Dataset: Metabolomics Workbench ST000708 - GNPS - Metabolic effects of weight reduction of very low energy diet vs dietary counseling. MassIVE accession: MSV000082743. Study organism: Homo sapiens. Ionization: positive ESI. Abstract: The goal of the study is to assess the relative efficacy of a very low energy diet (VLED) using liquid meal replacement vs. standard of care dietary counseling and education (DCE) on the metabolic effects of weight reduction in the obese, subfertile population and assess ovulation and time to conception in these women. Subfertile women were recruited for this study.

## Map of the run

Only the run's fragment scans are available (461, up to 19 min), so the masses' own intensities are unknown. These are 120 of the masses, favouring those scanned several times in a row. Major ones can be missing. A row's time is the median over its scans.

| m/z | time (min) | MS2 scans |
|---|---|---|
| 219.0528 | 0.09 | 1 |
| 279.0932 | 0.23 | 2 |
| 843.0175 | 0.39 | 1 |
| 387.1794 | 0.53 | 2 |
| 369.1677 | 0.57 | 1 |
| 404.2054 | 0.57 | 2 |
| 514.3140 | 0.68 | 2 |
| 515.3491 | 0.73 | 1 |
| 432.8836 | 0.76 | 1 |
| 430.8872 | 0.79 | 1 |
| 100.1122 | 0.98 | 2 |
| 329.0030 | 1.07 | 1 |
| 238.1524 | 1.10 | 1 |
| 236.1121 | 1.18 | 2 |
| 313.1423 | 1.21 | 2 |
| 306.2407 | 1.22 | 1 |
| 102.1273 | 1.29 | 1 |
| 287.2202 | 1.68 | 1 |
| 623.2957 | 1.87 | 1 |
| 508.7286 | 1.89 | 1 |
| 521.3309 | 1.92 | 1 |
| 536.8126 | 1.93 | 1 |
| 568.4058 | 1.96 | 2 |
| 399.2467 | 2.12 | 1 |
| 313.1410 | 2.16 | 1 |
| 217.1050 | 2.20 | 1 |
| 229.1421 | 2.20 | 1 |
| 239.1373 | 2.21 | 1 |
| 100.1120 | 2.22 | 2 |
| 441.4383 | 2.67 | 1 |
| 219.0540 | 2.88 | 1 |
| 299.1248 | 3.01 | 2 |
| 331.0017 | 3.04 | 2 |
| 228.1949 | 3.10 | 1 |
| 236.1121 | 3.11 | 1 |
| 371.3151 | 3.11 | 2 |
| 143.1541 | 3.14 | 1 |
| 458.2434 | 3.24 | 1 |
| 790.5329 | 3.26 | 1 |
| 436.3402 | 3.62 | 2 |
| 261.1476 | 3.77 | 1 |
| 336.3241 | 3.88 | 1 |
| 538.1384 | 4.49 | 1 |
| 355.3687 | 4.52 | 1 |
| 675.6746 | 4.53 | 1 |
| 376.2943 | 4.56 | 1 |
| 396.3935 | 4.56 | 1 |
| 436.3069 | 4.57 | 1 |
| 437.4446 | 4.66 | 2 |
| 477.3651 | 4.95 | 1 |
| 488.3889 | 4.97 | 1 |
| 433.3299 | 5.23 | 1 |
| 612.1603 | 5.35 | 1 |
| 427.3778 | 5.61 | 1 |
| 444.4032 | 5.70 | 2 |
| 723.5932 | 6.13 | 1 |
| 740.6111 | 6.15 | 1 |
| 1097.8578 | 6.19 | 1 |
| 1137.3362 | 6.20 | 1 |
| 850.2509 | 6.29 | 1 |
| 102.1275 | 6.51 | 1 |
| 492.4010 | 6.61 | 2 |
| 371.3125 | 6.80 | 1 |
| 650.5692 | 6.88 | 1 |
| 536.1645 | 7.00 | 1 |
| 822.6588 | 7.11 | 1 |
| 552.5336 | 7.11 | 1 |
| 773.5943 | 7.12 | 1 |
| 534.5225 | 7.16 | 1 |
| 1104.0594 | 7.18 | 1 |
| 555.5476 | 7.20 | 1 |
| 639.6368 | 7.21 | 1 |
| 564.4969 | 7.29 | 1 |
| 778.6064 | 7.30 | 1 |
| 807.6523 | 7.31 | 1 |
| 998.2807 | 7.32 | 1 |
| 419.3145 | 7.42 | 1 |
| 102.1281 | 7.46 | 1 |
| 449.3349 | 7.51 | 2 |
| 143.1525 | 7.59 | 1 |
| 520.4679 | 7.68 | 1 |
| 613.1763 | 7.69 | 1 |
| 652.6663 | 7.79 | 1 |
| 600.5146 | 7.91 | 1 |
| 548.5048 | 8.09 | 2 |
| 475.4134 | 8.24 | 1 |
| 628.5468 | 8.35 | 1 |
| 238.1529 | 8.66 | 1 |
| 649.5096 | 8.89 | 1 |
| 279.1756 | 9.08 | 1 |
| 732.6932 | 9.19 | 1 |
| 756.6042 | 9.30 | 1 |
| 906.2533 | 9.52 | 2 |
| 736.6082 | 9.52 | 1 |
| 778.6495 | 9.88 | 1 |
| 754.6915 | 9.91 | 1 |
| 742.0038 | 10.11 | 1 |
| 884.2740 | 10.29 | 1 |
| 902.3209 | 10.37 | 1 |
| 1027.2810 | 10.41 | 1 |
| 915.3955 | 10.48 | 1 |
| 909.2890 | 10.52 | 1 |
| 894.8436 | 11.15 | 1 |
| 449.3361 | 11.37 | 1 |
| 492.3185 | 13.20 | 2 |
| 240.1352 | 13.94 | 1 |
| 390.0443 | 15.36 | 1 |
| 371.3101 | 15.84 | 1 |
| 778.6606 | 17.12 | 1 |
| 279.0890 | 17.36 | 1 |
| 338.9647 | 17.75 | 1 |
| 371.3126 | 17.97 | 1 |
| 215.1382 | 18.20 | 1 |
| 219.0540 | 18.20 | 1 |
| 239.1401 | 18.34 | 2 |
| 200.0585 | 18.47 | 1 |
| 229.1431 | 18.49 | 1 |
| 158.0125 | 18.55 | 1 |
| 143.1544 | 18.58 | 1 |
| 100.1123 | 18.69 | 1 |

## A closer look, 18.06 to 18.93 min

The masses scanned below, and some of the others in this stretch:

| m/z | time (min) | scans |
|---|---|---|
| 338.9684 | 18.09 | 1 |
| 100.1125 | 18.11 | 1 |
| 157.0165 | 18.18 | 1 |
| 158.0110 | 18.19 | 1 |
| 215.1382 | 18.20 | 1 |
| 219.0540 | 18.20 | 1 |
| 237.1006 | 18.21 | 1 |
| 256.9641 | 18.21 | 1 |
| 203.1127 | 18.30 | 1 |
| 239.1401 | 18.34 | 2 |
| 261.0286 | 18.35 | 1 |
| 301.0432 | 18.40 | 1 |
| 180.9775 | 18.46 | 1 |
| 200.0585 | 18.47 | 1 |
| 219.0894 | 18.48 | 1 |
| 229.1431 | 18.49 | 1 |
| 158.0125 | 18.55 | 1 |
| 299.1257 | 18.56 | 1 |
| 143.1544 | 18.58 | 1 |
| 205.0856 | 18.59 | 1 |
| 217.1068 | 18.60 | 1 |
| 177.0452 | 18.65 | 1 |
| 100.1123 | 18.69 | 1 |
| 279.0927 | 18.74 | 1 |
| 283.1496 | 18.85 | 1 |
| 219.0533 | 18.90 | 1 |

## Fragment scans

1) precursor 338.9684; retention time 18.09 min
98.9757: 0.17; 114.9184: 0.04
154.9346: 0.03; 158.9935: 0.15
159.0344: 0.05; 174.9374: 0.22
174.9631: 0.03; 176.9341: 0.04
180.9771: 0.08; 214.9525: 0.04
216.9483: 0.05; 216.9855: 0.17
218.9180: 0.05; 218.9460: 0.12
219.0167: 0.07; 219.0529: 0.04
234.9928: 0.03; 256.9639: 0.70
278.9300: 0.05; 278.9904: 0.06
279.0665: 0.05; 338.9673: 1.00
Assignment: Likely inorganic or metal-containing ion.

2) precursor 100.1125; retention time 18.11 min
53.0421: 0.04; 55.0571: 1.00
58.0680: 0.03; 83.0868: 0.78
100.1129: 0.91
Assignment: The ion is C6H14N+.

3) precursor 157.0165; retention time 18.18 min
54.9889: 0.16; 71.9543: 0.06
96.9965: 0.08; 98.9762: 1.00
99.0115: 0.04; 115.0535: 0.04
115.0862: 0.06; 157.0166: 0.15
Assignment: Likely inorganic or metal-containing ion.

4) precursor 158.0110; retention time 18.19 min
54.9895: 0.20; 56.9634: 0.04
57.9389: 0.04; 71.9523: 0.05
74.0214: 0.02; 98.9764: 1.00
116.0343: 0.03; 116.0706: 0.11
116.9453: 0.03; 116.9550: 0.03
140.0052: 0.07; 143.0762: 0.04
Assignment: Likely inorganic or metal-containing ion.

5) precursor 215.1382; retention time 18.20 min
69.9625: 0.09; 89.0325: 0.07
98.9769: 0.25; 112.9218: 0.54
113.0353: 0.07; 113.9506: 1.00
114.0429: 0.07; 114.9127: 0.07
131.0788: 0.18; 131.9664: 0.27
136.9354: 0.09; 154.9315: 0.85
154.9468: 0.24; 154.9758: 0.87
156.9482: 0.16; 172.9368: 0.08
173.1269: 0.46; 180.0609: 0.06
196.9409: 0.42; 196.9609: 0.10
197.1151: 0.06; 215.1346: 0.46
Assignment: Tentative composition C10H19N2O3+. Some main peaks are unassigned, so the spectrum may be mixed.

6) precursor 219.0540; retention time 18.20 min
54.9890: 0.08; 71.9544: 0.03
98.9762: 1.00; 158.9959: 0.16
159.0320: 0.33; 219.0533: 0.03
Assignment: Likely metal adduct ion.

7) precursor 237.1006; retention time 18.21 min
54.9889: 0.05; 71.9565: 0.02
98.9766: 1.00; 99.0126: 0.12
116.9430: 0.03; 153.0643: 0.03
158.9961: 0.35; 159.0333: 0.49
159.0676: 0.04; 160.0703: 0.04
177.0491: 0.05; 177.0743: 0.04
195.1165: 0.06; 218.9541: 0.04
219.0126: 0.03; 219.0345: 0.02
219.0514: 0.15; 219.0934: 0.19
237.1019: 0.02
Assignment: Likely metal adduct ion.

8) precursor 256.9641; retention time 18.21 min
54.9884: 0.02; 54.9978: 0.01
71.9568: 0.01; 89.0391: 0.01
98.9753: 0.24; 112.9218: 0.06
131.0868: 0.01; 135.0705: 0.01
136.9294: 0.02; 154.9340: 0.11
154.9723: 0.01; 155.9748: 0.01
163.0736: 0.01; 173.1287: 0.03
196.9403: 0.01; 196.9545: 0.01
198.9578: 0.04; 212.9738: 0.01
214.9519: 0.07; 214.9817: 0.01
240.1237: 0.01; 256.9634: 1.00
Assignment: Likely inorganic or metal-containing ion.

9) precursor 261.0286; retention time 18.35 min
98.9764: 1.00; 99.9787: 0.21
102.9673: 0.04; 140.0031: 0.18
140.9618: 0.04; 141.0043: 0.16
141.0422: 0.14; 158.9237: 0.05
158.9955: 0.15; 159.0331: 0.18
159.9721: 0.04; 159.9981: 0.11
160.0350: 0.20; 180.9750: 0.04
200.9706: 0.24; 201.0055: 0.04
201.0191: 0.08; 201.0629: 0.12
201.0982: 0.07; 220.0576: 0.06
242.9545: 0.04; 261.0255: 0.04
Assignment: Losses from the precursor: C6H10O5 to 98.9764. Candidate ion formulas, none certain: C7H9N4O5S+ 0.12.

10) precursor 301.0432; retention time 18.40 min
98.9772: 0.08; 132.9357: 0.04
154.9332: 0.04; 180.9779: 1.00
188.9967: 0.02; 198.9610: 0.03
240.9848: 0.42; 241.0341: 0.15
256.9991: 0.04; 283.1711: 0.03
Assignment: Likely inorganic or metal-containing ion.

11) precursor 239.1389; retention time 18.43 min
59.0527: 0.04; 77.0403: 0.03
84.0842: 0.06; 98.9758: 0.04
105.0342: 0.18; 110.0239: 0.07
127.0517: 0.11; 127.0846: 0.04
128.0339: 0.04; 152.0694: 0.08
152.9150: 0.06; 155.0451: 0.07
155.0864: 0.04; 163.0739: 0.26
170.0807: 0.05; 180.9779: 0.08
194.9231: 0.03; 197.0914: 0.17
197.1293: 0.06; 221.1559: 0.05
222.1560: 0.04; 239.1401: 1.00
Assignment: Losses from the precursor: C2H2O to 197.1293, C3H6 to 197.0914. By mass alone: 155.0451 C6H7N2O3+, 128.0339 C5H6NO3+, 110.0239 C5H4NO2+.

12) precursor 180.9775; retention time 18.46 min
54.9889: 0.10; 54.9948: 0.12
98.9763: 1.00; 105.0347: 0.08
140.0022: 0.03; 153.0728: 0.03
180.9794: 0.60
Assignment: Likely inorganic or metal-containing ion.

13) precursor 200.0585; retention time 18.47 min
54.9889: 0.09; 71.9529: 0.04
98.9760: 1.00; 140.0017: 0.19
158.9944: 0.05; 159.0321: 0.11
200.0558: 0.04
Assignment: Probably not a sample metabolite as such: calcium adduct ion, CaC7H14NO3+.

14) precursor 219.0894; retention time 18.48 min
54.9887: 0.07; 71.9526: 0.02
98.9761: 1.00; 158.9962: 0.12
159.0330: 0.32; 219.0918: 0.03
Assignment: Likely metal adduct ion.

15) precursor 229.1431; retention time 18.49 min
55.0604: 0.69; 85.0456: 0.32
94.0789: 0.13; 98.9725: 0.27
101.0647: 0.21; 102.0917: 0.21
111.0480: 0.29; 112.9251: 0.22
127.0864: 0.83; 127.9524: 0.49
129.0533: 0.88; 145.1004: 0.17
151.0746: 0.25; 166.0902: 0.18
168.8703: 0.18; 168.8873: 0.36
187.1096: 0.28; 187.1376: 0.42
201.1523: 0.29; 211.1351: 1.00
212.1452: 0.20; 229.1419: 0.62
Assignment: Tentative composition C12H21O4+. This spectrum alone may not be enough to confirm it.

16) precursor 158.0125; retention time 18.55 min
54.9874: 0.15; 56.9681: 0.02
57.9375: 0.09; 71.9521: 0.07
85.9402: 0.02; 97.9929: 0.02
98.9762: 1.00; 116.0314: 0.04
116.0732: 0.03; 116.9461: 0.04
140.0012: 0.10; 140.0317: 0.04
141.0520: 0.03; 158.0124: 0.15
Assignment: Likely inorganic or metal-containing ion.

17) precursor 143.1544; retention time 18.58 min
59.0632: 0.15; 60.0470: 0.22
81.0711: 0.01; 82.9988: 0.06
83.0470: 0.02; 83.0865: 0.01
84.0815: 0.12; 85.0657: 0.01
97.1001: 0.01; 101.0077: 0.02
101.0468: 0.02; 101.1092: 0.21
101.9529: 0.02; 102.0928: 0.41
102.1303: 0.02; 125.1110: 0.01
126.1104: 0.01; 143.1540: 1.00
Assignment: Tentative composition C8H19N2+. This spectrum alone may not be enough to confirm it.

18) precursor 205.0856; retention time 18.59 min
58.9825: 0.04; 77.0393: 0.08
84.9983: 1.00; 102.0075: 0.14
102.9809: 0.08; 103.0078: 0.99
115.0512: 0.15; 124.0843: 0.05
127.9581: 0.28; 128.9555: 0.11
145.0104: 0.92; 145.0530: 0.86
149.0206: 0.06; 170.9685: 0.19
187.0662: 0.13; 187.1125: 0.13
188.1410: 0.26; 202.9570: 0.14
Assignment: Probably not a sample metabolite as such: calcium adduct ion, CaC6H17N2O3+.

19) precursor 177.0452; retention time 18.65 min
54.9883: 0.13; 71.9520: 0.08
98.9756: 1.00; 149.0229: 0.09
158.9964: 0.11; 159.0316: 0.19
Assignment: Likely metal adduct ion.

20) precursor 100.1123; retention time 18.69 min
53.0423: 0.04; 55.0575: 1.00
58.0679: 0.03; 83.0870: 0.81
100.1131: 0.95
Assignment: The ion is C6H14N+.

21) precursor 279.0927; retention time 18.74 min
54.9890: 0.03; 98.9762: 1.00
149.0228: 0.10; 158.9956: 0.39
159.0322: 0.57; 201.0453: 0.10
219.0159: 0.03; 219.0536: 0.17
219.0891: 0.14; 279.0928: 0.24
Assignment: Likely metal adduct ion.

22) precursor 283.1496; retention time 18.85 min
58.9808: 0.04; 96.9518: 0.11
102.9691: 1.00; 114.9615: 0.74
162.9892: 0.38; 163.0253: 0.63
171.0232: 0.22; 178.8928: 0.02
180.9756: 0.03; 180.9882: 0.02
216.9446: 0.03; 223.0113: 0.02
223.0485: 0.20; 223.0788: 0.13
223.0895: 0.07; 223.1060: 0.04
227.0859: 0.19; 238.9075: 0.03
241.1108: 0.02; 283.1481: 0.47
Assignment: C12H28O3PS+; most likely C12H27O3PS as [M+H]+. No structure assigned. Some main peaks are unassigned, so the spectrum may be mixed.

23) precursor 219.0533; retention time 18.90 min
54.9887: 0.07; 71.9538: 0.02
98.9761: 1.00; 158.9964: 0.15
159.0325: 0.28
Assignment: Likely metal adduct ion.

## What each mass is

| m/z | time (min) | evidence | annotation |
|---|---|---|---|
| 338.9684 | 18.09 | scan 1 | probably an inorganic or metal-containing ion |
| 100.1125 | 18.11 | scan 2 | probably C6H14N+ |
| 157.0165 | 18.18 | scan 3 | probably an inorganic or metal-containing ion |
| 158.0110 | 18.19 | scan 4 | probably an inorganic or metal-containing ion |
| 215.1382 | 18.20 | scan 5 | tentatively C10H19N2O3+ (the spectrum may be mixed) |
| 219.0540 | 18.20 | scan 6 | probably a metal adduct ion |
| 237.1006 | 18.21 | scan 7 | probably a metal adduct ion |
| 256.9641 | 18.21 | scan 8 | probably an inorganic or metal-containing ion |
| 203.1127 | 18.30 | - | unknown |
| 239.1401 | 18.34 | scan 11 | unknown |
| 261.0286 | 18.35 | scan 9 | unknown |
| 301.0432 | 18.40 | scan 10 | probably an inorganic or metal-containing ion |
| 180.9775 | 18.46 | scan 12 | probably an inorganic or metal-containing ion |
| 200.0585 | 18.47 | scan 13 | probably a calcium adduct ion |
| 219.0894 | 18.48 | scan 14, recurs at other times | probably a metal adduct ion (perhaps background, or a peak's tail) |
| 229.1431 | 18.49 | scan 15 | tentatively C12H21O4+ |
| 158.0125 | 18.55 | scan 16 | probably an inorganic or metal-containing ion |
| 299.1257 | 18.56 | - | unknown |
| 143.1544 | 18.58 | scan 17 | tentatively C8H19N2+ |
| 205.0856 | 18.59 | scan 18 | probably a calcium adduct ion |
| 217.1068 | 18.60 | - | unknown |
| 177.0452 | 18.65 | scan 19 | probably a metal adduct ion |
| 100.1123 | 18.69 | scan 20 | probably C6H14N+ |
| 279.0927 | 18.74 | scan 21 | probably a metal adduct ion |
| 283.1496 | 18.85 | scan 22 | probably C12H27O3PS [M+H]+ (the spectrum may be mixed) |
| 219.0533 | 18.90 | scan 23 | probably a metal adduct ion |